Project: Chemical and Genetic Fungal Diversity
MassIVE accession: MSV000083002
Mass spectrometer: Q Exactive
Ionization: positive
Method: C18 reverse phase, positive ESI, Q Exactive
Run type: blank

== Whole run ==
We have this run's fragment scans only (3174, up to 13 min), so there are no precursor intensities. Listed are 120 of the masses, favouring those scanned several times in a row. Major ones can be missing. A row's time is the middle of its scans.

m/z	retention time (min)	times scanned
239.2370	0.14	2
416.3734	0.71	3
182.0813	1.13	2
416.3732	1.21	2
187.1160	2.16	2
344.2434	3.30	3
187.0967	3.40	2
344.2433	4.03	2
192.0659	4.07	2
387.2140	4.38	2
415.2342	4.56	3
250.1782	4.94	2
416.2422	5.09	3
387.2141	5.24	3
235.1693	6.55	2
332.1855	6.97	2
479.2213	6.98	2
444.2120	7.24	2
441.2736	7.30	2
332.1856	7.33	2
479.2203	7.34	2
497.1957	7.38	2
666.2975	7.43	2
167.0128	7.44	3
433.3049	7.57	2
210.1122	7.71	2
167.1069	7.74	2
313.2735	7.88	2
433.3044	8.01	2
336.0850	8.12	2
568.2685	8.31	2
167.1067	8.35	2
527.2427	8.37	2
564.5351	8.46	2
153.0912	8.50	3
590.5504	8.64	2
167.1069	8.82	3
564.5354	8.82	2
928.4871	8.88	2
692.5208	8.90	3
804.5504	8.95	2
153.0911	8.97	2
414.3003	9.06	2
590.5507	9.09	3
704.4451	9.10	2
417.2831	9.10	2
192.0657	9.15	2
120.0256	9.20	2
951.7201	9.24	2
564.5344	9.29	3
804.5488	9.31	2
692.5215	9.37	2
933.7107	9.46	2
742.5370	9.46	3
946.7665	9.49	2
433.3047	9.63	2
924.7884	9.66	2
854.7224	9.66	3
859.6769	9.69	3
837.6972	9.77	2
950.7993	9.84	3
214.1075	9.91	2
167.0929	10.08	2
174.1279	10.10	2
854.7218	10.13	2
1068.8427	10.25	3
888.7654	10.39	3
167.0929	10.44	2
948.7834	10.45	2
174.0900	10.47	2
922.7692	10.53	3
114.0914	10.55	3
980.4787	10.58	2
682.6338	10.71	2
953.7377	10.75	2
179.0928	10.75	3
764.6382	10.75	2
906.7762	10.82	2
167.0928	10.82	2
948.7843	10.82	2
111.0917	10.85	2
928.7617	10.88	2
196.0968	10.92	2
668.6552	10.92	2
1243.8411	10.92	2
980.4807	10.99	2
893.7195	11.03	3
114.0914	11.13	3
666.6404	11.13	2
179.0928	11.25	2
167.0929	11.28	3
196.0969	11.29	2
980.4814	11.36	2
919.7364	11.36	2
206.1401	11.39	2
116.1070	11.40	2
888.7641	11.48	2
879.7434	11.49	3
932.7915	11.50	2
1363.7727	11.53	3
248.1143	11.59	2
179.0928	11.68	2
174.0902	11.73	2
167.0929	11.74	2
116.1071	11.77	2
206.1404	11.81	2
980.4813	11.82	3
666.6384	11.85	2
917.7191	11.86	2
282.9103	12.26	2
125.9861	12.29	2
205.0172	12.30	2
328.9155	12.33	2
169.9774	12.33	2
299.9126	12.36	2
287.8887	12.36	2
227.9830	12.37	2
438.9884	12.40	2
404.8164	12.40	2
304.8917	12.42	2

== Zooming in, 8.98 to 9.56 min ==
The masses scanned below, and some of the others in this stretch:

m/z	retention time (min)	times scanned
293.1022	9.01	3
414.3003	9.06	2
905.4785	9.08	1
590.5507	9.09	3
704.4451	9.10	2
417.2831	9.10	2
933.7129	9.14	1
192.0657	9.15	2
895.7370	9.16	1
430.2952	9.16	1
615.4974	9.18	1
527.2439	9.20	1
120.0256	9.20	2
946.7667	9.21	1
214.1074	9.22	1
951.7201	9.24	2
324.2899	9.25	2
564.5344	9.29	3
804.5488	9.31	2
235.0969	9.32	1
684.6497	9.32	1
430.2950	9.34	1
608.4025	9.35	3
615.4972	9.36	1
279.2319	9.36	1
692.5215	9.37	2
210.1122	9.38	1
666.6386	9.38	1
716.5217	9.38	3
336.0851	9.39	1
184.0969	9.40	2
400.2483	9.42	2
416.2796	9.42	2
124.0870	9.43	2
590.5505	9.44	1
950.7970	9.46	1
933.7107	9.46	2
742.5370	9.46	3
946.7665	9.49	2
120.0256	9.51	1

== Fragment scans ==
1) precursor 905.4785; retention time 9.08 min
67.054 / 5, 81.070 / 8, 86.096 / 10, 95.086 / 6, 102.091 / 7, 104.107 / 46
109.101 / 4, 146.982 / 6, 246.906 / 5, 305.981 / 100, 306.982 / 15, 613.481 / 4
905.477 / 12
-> Fragments with one fitting formula: 104.107 C5H14NO+, 102.091 C5H12NO+, 95.086 C7H11+, 86.096 C5H12N+, 81.070 C6H9+, 67.054 C5H7+. Commonly read as 104.107 (choline), though other structures fit. No confident formula. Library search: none.

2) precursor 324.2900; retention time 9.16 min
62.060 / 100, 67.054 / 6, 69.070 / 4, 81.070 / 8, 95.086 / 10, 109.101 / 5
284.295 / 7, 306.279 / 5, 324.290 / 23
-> [M+H]+ of NAE 18:2, C20H37NO2. Confidence 0.97.
Annotated peaks:
- 324.290 C20H38NO2+ precursor
- 306.279 C20H36NO+ loss of H2O
- 109.101 C8H13+
- 95.086 C7H11+
- 81.070 C6H9+
- 69.070 C5H9+
- 67.054 C5H7+
- 62.060 C2H8NO+

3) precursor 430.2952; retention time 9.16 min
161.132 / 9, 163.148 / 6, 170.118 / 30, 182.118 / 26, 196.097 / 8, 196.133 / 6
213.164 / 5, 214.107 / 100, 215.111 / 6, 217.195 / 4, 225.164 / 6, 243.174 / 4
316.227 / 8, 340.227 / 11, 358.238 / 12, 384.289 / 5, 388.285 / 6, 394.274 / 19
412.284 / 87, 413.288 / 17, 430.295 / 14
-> C26H39NO4, [M+H]+, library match (level 2). SMILES CCC(C)c1c(O)c(C(=O)C2C3C(C)CC(C)CC3C=CC2C2(C)OC2C)c(O)n1C.
Annotated peaks:
- 430.295 C26H40NO4+ precursor
- 412.284 C26H38NO3+ loss of H2O
- 394.274 C26H36NO2+ loss of 2 H2O
- 388.285 C24H38NO3+ loss of C2H2O
- 384.289 C25H38NO2+ loss of CH2O2
- 358.238 C22H32NO3+ loss of C4H8O
- 340.227 C22H30NO2+ loss of C4H10O2
- 316.227 C20H30NO2+ loss of C6H10O2
- 243.174 C17H23O+ loss of C9H17NO3
- 225.164 C17H21+
- 217.195 C16H25+
- 214.107 C10H16NO4+
- 213.164 C16H21+
- 196.133 C11H18NO2+
- 196.097 C10H14NO3+
- 182.118 C10H16NO2+
- 170.118 C9H16NO2+
- 163.148 C12H19+
- 161.132 C12H17+

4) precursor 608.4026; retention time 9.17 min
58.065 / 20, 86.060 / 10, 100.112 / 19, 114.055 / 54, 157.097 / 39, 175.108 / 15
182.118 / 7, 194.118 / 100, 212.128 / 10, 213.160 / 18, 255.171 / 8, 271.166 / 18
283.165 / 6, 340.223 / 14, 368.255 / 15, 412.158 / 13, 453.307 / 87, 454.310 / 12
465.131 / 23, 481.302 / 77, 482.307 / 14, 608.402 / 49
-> Ion C31H54N5O7+, likely [M+H]+ of C31H53N5O7; structure open. Confidence 1.00. Likely class: Peptidomimetics.
Annotated peaks:
- 608.402 C31H54N5O7+ precursor
- 481.302 C24H41N4O6+ loss of C7H13NO
- 453.307 C23H41N4O5+ loss of C8H13NO2
- 368.255 C19H34N3O4+
- 340.223 C17H30N3O4+
- 283.165 C14H23N2O4+
- 271.166 C13H23N2O4+
- 255.171 C13H23N2O3+
- 213.160 C11H21N2O2+
- 212.128 C11H18NO3+
- 194.118 C11H16NO2+
- 182.118 C10H16NO2+
- 175.108 C7H15N2O3+
- 157.097 C7H13N2O2+
- 114.055 C5H8NO2+
- 100.112 C6H14N+
- 86.060 C4H8NO+
- 58.065 C3H8N+
Structure candidates for C31H53N5O7 [M+H]+, most likely first:
- CCC(C)C1NC(=O)C2CCCN2C(=O)C(C(C)CC)OC(=O)CCNC(=O)C(C)N(C)C(=O)C(C(C)CC)N(C)C1=O, p=0.07
- CCC(C)C1N=C(O)C2CCCN2C(=O)C(CC(C)C)OC(=O)CCN=C(O)C(C)N(C)C(=O)C(C(C)CC)N(C)C1=O, p=0.06
- something else, p=0.87

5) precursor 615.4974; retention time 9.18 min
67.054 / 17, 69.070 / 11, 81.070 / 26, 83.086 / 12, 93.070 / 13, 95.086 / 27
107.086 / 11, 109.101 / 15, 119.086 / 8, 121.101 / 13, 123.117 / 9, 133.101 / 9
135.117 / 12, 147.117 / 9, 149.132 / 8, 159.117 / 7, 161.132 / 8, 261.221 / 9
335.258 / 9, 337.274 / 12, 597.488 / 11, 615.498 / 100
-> The ion is C39H67O5+. Confidence 0.99.
Annotated peaks:
- 615.498 C39H67O5+ precursor
- 597.488 C39H65O4+ loss of H2O
- 337.274 C21H37O3+
- 335.258 C21H35O3+
- 261.221 C18H29O+
- 161.132 C12H17+
- 159.117 C12H15+
- 149.132 C11H17+
- 147.117 C11H15+
- 135.117 C10H15+
- 133.101 C10H13+
- 123.117 C9H15+
- 121.101 C9H13+
- 119.086 C9H11+
- 109.101 C8H13+
- 107.086 C8H11+
- 95.086 C7H11+
- 93.070 C7H9+
- 83.086 C6H11+
- 81.070 C6H9+
- 69.070 C5H9+
- 67.054 C5H7+

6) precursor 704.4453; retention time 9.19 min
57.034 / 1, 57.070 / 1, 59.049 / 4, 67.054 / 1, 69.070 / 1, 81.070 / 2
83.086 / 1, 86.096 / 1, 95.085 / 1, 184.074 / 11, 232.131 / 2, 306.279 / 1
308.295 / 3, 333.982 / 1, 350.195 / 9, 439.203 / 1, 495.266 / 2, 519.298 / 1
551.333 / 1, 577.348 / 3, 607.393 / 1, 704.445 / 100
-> Best formula C36H63N3O9 as [M+Na]+; not identified further.
Annotated peaks:
- 704.445 C36H63N3NaO9+ precursor
- 607.393 C31H56N2NaO8+ loss of C5H7NO
- 495.266 C23H40N2NaO8+
- 439.203 C19H32N2NaO8+
- 350.195 C17H29NNaO5+
- 308.295 C20H38NO+
- 306.279 C20H36NO+
- 232.131 C12H19NNaO2+
- 95.085 C7H11+
- 86.096 C5H12N+
- 83.086 C6H11+
- 81.070 C6H9+
- 69.070 C5H9+
- 67.054 C5H7+
- 59.049 C3H7O+
- 57.070 C4H9+
- 57.034 C3H5O+

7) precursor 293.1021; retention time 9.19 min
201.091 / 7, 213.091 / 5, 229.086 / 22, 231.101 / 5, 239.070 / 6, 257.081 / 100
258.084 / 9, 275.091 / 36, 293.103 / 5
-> C15H16O6, seen as [M+H]+. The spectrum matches Altenuene, COc1cc(O)c2c(c1)C1=CC(O)C(O)CC1(C)OC2=O (MSI level 2).
Annotated peaks:
- 293.103 C15H17O6+ precursor
- 275.091 C15H15O5+ loss of H2O
- 257.081 C15H13O4+ loss of 2 H2O
- 239.070 C15H11O3+ loss of 3 H2O
- 231.101 C14H15O3+ loss of CH2O3
- 229.086 C14H13O3+ loss of CH2O2 + H2O
- 213.091 C14H13O2+ loss of CH4O4

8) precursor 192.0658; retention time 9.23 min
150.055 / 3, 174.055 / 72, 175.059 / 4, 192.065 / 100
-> The ion is C10H10NO3+. Confidence 1.00.
Annotated peaks:
- 192.065 C10H10NO3+ precursor
- 174.055 C10H8NO2+ loss of H2O
- 150.055 C8H8NO2+ loss of C2H2O

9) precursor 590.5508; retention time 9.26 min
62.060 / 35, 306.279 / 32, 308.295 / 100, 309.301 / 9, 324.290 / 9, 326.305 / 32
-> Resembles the [M+H-H2O]+ spectrum of Cer 36:2;O2 (m/z 546.5245); the precursor differs by +C2H4O. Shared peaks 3, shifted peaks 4. That gives C38H72NO3+. The formula is firmer than the structure.
Annotated peaks:
- 326.305 C20H40NO2+
- 308.295 C20H38NO+

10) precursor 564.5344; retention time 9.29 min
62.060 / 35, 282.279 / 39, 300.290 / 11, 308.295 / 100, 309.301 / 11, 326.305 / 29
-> Ion C36H70NO3+, likely [M+H]+ of C36H69NO3; structure open. Confidence 0.92. Likely class: Fatty Acyls.
Annotated peaks:
- 326.305 C20H40NO2+
- 308.295 C20H38NO+
- 300.290 C18H38NO2+
- 282.279 C18H36NO+
- 62.060 C2H8NO+
Structure candidates for C36H69NO3 [M+H]+, most likely first:
- N-hexadecanoyl-N-(2-hydroxyethyl)octadec-9-enamide, CCCCCCCCC=CCCCCCCCC(=O)N(CCO)C(=O)CCCCCCCCCCCCCCC, p=0.19
- CCCCCCCCC=CCCCCCCCC(=O)NCCOC(=O)CCCCCCCCCCCCCCC (in silico), p=0.10
- CCCCCCCCC=CCCCCCCCC(=O)OCCNC(=O)CCCCCCCCCCCCCCC (in silico), p=0.07
- something else, p=0.64

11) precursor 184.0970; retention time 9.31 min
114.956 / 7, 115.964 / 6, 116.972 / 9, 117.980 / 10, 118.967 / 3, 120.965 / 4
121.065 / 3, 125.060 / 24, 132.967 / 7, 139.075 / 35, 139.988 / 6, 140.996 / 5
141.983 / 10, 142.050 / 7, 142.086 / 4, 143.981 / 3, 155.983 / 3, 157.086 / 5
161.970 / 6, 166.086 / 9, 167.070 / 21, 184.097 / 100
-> The ion is C9H14NO3+. Confidence 0.99.
Annotated peaks:
- 184.097 C9H14NO3+ precursor
- 167.070 C9H11O3+ loss of NH3
- 166.086 C9H12NO2+ loss of H2O
- 157.086 C8H13O3+ loss of HCN
- 142.086 C7H12NO2+ loss of C2H2O
- 142.050 C6H8NO3+ loss of C3H6
- 139.075 C8H11O2+ loss of CH3NO
- 125.060 C7H9O2+ loss of C2H5NO
- 121.065 C8H9O+ loss of CH5NO2
Structure candidates for C9H13NO3 [M+H]+, most likely first:
- 3-Aipta, CC(=O)C1=C(O)C(C(C)C)NC1=O, p=0.10
- something else, p=0.90

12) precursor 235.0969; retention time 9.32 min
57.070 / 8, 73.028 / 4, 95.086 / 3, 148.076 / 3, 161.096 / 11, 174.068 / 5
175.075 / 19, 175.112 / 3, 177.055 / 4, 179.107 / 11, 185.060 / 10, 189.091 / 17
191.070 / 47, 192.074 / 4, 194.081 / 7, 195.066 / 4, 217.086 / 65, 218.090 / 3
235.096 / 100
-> Ion C13H15O4+, likely [M+H]+ of C13H14O4; structure open. Confidence 0.84.
Annotated peaks:
- 235.096 C13H15O4+ precursor
- 217.086 C13H13O3+ loss of H2O
- 195.066 C10H11O4+ loss of C3H4
- 191.070 C11H11O3+ loss of C2H4O
- 189.091 C12H13O2+ loss of CH2O2
- 185.060 C12H9O2+
- 179.107 C11H15O2+ loss of C2O2
- 177.055 C10H9O3+ loss of C3H6O
- 175.075 C11H11O2+ loss of C2H4O2
- 161.096 C11H13O+ loss of C2H2O3
- 95.086 C7H11+ loss of C6H4O4
- 73.028 C3H5O2+ loss of C10H10O2
- 57.070 C4H9+ loss of C9H6O4

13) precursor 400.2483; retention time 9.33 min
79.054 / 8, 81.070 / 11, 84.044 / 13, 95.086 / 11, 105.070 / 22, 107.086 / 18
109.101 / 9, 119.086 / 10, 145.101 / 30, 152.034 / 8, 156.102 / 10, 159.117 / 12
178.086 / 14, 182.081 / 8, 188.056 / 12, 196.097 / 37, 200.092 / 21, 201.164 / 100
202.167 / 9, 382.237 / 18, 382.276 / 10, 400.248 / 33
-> Level 3: C24H33NO4 | [M+H]+ | Altersetin or isomer | CC=CC=CC1C=CC2CC(C)CCC2C1(C)C(O)=C1C(=O)C(C(C)O)N=C1O Alternative with the same formula: CC=CC=CC1C=CC2CC(C)CCC2C1(C)C(=O)c1c(O)[nH]c(C(C)O)c1O.
Annotated peaks:
- 400.248 C24H34NO4+ precursor
- 382.237 C24H32NO3+ loss of H2O
- 201.164 C15H21+ loss of C9H13NO4
- 196.097 C10H14NO3+
- 182.081 C9H12NO3+
- 178.086 C10H12NO2+
- 159.117 C12H15+
- 152.034 C7H6NO3+
- 145.101 C11H13+
- 119.086 C9H11+
- 109.101 C8H13+
- 107.086 C8H11+
- 105.070 C8H9+
- 95.086 C7H11+
- 84.044 C4H6NO+
- 81.070 C6H9+
- 79.054 C6H7+

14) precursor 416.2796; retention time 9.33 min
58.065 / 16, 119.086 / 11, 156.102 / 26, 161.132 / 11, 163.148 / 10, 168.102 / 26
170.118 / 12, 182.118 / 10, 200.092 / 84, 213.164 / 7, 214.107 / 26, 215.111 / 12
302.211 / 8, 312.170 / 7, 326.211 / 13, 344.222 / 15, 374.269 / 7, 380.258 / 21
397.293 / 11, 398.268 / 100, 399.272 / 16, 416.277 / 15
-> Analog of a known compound (CCC(C)c1c(O)c(C(=O)C2C3C(C)CC(C)CC3C=CC2C2(C)OC2C)c(O)n1C); mass difference -14.0157, -CH2. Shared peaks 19, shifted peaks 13. Formula C25H37NO4, [M+H]+. Reads as one CH2 fewer (demethylated form or lower homolog). The scaffold is a hypothesis.
Annotated peaks:
- 416.277 C25H38NO4+ precursor
- 398.268 C25H36NO3+ loss of H2O
- 380.258 C25H34NO2+ loss of 2 H2O
- 374.269 C23H36NO3+ loss of C2H2O
- 344.222 C21H30NO3+ loss of C4H8O
- 326.211 C21H28NO2+ loss of C4H10O2
- 302.211 C19H28NO2+ loss of C6H10O2
- 214.107 C10H16NO4+
- 213.164 C16H21+
- 200.092 C9H14NO4+
- 182.118 C10H16NO2+
- 170.118 C9H16NO2+
- 168.102 C9H14NO2+
- 163.148 C12H19+
- 161.132 C12H17+
- 156.102 C8H14NO2+
- 119.086 C9H11+

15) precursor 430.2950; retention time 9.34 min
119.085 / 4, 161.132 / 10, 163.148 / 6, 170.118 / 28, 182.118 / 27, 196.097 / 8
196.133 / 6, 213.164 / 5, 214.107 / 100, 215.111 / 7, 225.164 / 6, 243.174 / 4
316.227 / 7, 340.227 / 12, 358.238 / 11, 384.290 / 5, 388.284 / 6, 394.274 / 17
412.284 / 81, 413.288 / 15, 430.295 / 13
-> C26H39NO4, [M+H]+, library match (level 2). SMILES CCC(C)c1c(O)c(C(=O)C2C3C(C)CC(C)CC3C=CC2C2(C)OC2C)c(O)n1C.
Annotated peaks:
- 430.295 C26H40NO4+ precursor
- 412.284 C26H38NO3+ loss of H2O
- 394.274 C26H36NO2+ loss of 2 H2O
- 388.284 C24H38NO3+ loss of C2H2O
- 384.290 C25H38NO2+ loss of CH2O2
- 358.238 C22H32NO3+ loss of C4H8O
- 340.227 C22H30NO2+ loss of C4H10O2
- 316.227 C20H30NO2+ loss of C6H10O2
- 243.174 C17H23O+ loss of C9H17NO3
- 225.164 C17H21+
- 214.107 C10H16NO4+
- 213.164 C16H21+
- 196.133 C11H18NO2+
- 196.097 C10H14NO3+
- 182.118 C10H16NO2+
- 170.118 C9H16NO2+
- 163.148 C12H19+
- 161.132 C12H17+
- 119.085 C9H11+

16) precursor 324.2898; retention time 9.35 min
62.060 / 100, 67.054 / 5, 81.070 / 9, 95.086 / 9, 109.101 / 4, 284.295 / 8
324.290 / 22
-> [M+H]+ of NAE 18:2, C20H37NO2. Confidence 0.97.
Annotated peaks:
- 324.290 C20H38NO2+ precursor
- 109.101 C8H13+
- 95.086 C7H11+
- 81.070 C6H9+
- 67.054 C5H7+
- 62.060 C2H8NO+

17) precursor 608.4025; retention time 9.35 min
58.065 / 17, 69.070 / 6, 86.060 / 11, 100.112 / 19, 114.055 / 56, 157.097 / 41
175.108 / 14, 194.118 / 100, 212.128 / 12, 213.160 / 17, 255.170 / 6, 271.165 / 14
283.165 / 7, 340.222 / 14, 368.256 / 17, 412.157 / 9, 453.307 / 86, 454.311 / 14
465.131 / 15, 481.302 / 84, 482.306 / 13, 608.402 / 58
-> Ion C31H54N5O7+, likely [M+H]+ of C31H53N5O7; structure open. Confidence 1.00. Likely class: Peptidomimetics.
Annotated peaks:
- 608.402 C31H54N5O7+ precursor
- 481.302 C24H41N4O6+ loss of C7H13NO
- 453.307 C23H41N4O5+ loss of C8H13NO2
- 340.222 C17H30N3O4+
- 283.165 C14H23N2O4+
- 271.165 C13H23N2O4+
- 255.170 C13H23N2O3+
- 213.160 C11H21N2O2+
- 212.128 C11H18NO3+
- 194.118 C11H16NO2+
- 175.108 C7H15N2O3+
- 157.097 C7H13N2O2+
- 114.055 C5H8NO2+
- 100.112 C6H14N+
- 86.060 C4H8NO+
- 69.070 C5H9+
- 58.065 C3H8N+
Structure candidates for C31H53N5O7 [M+H]+, most likely first:
- CCC(C)C1NC(=O)C2CCCN2C(=O)C(C(C)CC)OC(=O)CCNC(=O)C(C)N(C)C(=O)C(C(C)CC)N(C)C1=O, p=0.07
- CCC(C)C1N=C(O)C2CCCN2C(=O)C(CC(C)C)OC(=O)CCN=C(O)C(C)N(C)C(=O)C(C(C)CC)N(C)C1=O, p=0.06
- something else, p=0.87

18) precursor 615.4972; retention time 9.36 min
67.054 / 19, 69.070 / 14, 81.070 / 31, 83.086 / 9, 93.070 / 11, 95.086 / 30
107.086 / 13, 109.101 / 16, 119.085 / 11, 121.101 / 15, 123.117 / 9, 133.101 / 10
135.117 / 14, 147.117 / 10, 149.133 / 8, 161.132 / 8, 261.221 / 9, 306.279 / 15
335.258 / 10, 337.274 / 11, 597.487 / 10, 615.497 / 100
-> Ion C39H67O5+, likely [M+H]+ of C39H66O5; structure open. Confidence 0.96. Likely class: Glycerolipids.
Annotated peaks:
- 615.497 C39H67O5+ precursor
- 597.487 C39H65O4+ loss of H2O
- 337.274 C21H37O3+
- 335.258 C21H35O3+
- 261.221 C18H29O+
- 161.132 C12H17+
- 149.133 C11H17+
- 147.117 C11H15+
- 135.117 C10H15+
- 133.101 C10H13+
- 123.117 C9H15+
- 121.101 C9H13+
- 119.085 C9H11+
- 109.101 C8H13+
- 107.086 C8H11+
- 95.086 C7H11+
- 93.070 C7H9+
- 83.086 C6H11+
- 81.070 C6H9+
- 69.070 C5H9+
- 67.054 C5H7+

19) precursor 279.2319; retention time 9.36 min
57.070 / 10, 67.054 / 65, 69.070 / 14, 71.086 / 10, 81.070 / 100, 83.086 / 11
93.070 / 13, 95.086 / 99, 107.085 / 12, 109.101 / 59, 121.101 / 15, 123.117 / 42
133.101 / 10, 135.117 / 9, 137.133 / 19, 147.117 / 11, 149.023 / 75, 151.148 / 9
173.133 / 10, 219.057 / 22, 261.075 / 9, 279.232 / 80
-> The ion is C18H31O2+. Confidence 1.00.
Annotated peaks:
- 279.232 C18H31O2+ precursor
- 151.148 C11H19+ loss of C7H12O2
- 147.117 C11H15+ loss of C7H16O2
- 137.133 C10H17+ loss of C8H14O2
- 135.117 C10H15+ loss of C8H16O2
- 133.101 C10H13+ loss of C8H18O2
- 123.117 C9H15+ loss of C9H16O2
- 121.101 C9H13+ loss of C9H18O2
- 109.101 C8H13+ loss of C10H18O2
- 107.085 C8H11+ loss of C10H20O2
- 95.086 C7H11+ loss of C11H20O2
- 93.070 C7H9+ loss of C11H22O2
- 83.086 C6H11+ loss of C12H20O2
- 81.070 C6H9+ loss of C12H22O2
- 71.086 C5H11+
- 69.070 C5H9+
- 67.054 C5H7+
- 57.070 C4H9+

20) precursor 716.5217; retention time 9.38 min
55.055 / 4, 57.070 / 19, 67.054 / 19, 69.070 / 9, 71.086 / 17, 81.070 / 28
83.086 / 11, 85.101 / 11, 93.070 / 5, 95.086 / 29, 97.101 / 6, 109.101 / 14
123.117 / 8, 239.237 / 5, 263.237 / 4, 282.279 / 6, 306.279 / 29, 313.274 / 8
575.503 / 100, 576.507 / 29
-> Fragments are those of a phosphatidylethanolamine. Mass fits PE 34:2, C39H74NO8P, as [M+H]+.
Annotated peaks:
- 575.503 C37H67O4+ loss of C2H8NO4P
- 313.274 C19H37O3+
- 306.279 C20H36NO+
- 282.279 C18H36NO+
- 263.237 C18H31O+
- 239.237 C16H31O+
- 123.117 C9H15+
- 109.101 C8H13+
- 97.101 C7H13+
- 95.086 C7H11+
- 93.070 C7H9+
- 85.101 C6H13+
- 83.086 C6H11+
- 81.070 C6H9+
- 71.086 C5H11+
- 69.070 C5H9+
- 67.054 C5H7+
- 57.070 C4H9+
- 55.055 C4H7+

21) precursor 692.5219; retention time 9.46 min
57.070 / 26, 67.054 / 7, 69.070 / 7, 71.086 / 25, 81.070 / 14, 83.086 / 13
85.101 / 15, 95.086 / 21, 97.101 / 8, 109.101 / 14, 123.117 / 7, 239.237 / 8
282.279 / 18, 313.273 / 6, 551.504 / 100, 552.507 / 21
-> Level 3: PE 32:0 | C37H74NO8P | [M+H]+.
Annotated peaks:
- 551.504 C35H67O4+ loss of C2H8NO4P
- 313.273 C19H37O3+
- 282.279 C18H36NO+
- 239.237 C16H31O+
- 123.117 C9H15+
- 109.101 C8H13+
- 97.101 C7H13+
- 95.086 C7H11+
- 85.101 C6H13+
- 83.086 C6H11+
- 81.070 C6H9+
- 71.086 C5H11+
- 69.070 C5H9+
- 67.054 C5H7+
- 57.070 C4H9+

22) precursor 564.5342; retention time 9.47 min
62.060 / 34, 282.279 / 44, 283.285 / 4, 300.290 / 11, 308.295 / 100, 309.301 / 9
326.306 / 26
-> Ion C36H70NO3+, likely [M+H]+ of C36H69NO3; structure open. Confidence 0.92. Likely class: Fatty Acyls.
Annotated peaks:
- 326.306 C20H40NO2+
- 308.295 C20H38NO+
- 300.290 C18H38NO2+
- 282.279 C18H36NO+
- 62.060 C2H8NO+
Structure candidates for C36H69NO3 [M+H]+, most likely first:
- N-hexadecanoyl-N-(2-hydroxyethyl)octadec-9-enamide, CCCCCCCCC=CCCCCCCCC(=O)N(CCO)C(=O)CCCCCCCCCCCCCCC, p=0.19
- CCCCCCCCC=CCCCCCCCC(=O)NCCOC(=O)CCCCCCCCCCCCCCC (in silico), p=0.10
- CCCCCCCCC=CCCCCCCCC(=O)OCCNC(=O)CCCCCCCCCCCCCCC (in silico), p=0.07
- something else, p=0.64

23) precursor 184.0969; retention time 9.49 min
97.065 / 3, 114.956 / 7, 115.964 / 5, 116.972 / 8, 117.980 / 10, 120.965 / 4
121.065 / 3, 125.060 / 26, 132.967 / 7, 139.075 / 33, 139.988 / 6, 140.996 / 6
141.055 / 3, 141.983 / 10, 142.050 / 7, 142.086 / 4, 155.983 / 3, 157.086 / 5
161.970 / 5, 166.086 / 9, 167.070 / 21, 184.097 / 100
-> The ion is C9H14NO3+. Confidence 0.99.
Annotated peaks:
- 184.097 C9H14NO3+ precursor
- 167.070 C9H11O3+ loss of NH3
- 166.086 C9H12NO2+ loss of H2O
- 157.086 C8H13O3+ loss of HCN
- 142.086 C7H12NO2+ loss of C2H2O
- 142.050 C6H8NO3+ loss of C3H6
- 141.055 C7H9O3+ loss of C2H5N
- 139.075 C8H11O2+ loss of CH3NO
- 125.060 C7H9O2+ loss of C2H5NO
- 121.065 C8H9O+ loss of CH5NO2
- 97.065 C6H9O+ loss of C3H5NO2
Structure candidates for C9H13NO3 [M+H]+, most likely first:
- 3-Aipta, CC(=O)C1=C(O)C(C(C)C)NC1=O, p=0.10
- something else, p=0.90

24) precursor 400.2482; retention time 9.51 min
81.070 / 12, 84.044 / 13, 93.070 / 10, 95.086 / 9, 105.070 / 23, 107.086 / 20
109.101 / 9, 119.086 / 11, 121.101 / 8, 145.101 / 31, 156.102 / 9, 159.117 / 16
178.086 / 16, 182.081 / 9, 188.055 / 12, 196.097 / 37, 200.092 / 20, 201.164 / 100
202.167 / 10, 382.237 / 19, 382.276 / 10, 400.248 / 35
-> C24H33NO4, [M+H]+: Altersetin or an isomer (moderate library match). CC=CC=CC1C=CC2CC(C)CCC2C1(C)C(O)=C1C(=O)C(C(C)O)N=C1O The isomer CC=CC=CC1C=CC2CC(C)CCC2C1(C)C(=O)c1c(O)[nH]c(C(C)O)c1O fits about as well.
Annotated peaks:
- 400.248 C24H34NO4+ precursor
- 382.237 C24H32NO3+ loss of H2O
- 201.164 C15H21+ loss of C9H13NO4
- 196.097 C10H14NO3+
- 182.081 C9H12NO3+
- 178.086 C10H12NO2+
- 159.117 C12H15+
- 145.101 C11H13+
- 121.101 C9H13+
- 119.086 C9H11+
- 109.101 C8H13+
- 107.086 C8H11+
- 105.070 C8H9+
- 95.086 C7H11+
- 93.070 C7H9+
- 84.044 C4H6NO+
- 81.070 C6H9+

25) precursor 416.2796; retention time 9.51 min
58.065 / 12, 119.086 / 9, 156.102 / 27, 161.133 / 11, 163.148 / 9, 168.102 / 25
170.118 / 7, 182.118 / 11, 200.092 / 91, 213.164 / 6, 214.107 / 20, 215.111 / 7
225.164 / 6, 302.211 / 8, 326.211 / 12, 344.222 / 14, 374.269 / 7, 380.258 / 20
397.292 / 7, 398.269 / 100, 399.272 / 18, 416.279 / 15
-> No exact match. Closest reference: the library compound, CCC(C)c1c(O)c(C(=O)C2C3C(C)CC(C)CC3C=CC2C2(C)OC2C)c(O)n1C ([M+H]+ 430.2952), shifted by -14.0157 (-CH2). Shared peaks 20, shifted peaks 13. So [M+H]+ of C25H37NO4. Suggests one CH2 fewer (demethylated form or lower homolog). The formula is firmer than the structure.
Annotated peaks:
- 416.279 C25H38NO4+ precursor
- 398.269 C25H36NO3+ loss of H2O
- 380.258 C25H34NO2+ loss of 2 H2O
- 374.269 C23H36NO3+ loss of C2H2O
- 344.222 C21H30NO3+ loss of C4H8O
- 326.211 C21H28NO2+ loss of C4H10O2
- 302.211 C19H28NO2+ loss of C6H10O2
- 225.164 C17H21+ loss of C8H17NO4
- 214.107 C10H16NO4+
- 213.164 C16H21+
- 200.092 C9H14NO4+
- 182.118 C10H16NO2+
- 170.118 C9H16NO2+
- 168.102 C9H14NO2+
- 163.148 C12H19+
- 161.133 C12H17+
- 156.102 C8H14NO2+
- 119.086 C9H11+

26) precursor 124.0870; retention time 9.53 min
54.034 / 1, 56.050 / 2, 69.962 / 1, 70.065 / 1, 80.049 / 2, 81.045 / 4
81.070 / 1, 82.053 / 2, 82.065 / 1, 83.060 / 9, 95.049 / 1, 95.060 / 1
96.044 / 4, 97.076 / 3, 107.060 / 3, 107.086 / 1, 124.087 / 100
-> The ion is C6H10N3+. Confidence 1.00.
Annotated peaks:
- 124.087 C6H10N3+ precursor
- 107.060 C6H7N2+ loss of NH3
- 97.076 C5H9N2+ loss of HCN
- 95.060 C5H7N2+ loss of CH3N
- 83.060 C4H7N2+ loss of C2H3N
- 82.065 C5H8N+ loss of CH2N2
- 81.045 C4H5N2+ loss of C2H5N
- 80.049 C5H6N+ loss of CH4N2
- 70.065 C4H8N+ loss of C2H2N2
- 56.050 C3H6N+ loss of C3H4N2
- 54.034 C3H4N+ loss of C3H6N2

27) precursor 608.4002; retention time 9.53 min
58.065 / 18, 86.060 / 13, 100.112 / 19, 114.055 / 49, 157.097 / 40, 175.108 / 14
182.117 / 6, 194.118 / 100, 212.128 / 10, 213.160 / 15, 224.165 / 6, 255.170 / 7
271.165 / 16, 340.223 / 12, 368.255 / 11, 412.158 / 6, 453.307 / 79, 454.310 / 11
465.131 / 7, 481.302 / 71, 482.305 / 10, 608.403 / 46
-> Ion C31H54N5O7+, likely [M+H]+ of C31H53N5O7; structure open. Confidence 1.00. Likely class: Peptidomimetics.
Annotated peaks:
- 608.403 C31H54N5O7+ precursor
- 481.302 C24H41N4O6+ loss of C7H13NO
- 453.307 C23H41N4O5+ loss of C8H13NO2
- 368.255 C19H34N3O4+
- 340.223 C17H30N3O4+
- 271.165 C13H23N2O4+
- 255.170 C13H23N2O3+
- 224.165 C13H22NO2+
- 213.160 C11H21N2O2+
- 212.128 C11H18NO3+
- 194.118 C11H16NO2+
- 182.117 C10H16NO2+
- 175.108 C7H15N2O3+
- 157.097 C7H13N2O2+
- 114.055 C5H8NO2+
- 100.112 C6H14N+
- 86.060 C4H8NO+
- 58.065 C3H8N+
Structure candidates for C31H53N5O7 [M+H]+, most likely first:
- CCC(C)C1NC(=O)C2CCCN2C(=O)C(C(C)CC)OC(=O)CCNC(=O)C(C)N(C)C(=O)C(C(C)CC)N(C)C1=O, p=0.07
- CCC(C)C1N=C(O)C2CCCN2C(=O)C(CC(C)C)OC(=O)CCN=C(O)C(C)N(C)C(=O)C(C(C)CC)N(C)C1=O, p=0.06
- something else, p=0.87

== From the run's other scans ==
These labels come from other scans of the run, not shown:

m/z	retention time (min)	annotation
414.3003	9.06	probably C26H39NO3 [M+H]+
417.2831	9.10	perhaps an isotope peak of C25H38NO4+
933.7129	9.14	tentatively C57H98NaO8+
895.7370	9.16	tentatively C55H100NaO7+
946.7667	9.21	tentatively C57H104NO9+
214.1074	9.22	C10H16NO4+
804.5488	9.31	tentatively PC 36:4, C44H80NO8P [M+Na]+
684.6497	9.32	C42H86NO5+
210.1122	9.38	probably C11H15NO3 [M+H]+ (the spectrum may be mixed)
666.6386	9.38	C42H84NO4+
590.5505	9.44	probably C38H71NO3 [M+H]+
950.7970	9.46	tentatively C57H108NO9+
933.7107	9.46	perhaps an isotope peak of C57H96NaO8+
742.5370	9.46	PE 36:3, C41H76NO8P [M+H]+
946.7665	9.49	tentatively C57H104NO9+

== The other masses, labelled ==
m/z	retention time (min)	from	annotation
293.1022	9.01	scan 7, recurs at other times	putatively Altenuene, C15H16O6 [M+H]+ (perhaps background, or a peak's tail)
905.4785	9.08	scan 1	not assigned
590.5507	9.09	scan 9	C38H72NO3+
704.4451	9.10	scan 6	probably C36H63N3O9 [M+Na]+
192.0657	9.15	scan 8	C10H10NO3+
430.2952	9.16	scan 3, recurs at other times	putatively CCC(C)c1c(O)c(C(=O)C2C3C(C)CC(C)CC3C=CC2C2(C)OC2C)c(O)n1C, C26H39NO4 [M+H]+ (perhaps background, or a peak's tail)
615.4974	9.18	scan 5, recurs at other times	C39H67O5+ (perhaps background, or a peak's tail)
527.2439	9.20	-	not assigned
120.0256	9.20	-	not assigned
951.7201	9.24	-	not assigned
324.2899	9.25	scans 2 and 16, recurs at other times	NAE 18:2, C20H37NO2 [M+H]+ (perhaps background, or a peak's tail)
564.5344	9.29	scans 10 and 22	probably C36H69NO3 [M+H]+
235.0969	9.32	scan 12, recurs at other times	probably C13H14O4 [M+H]+ (perhaps background, or a peak's tail)
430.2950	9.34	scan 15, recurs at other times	putatively CCC(C)c1c(O)c(C(=O)C2C3C(C)CC(C)CC3C=CC2C2(C)OC2C)c(O)n1C, C26H39NO4 [M+H]+ (perhaps background, or a peak's tail)
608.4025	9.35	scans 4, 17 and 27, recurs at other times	probably C31H53N5O7 [M+H]+ (perhaps background, or a peak's tail)
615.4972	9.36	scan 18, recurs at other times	probably C39H66O5 [M+H]+ (perhaps background, or a peak's tail)
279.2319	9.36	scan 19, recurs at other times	C18H31O2+ (perhaps background, or a peak's tail)
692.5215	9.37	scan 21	PE 32:0, C37H74NO8P [M+H]+
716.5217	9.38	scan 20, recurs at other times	PE 34:2, C39H74NO8P [M+H]+ (perhaps background, or a peak's tail)
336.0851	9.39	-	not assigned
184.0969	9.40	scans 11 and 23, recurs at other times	C9H14NO3+ (perhaps background, or a peak's tail)
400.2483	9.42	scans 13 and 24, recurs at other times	tentatively Altersetin or an isomer, C24H33NO4 [M+H]+ (perhaps background, or a peak's tail)
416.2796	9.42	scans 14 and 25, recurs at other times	probably C25H37NO4 [M+H]+ (perhaps background, or a peak's tail)
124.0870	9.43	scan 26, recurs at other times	C6H10N3+ (perhaps background, or a peak's tail)
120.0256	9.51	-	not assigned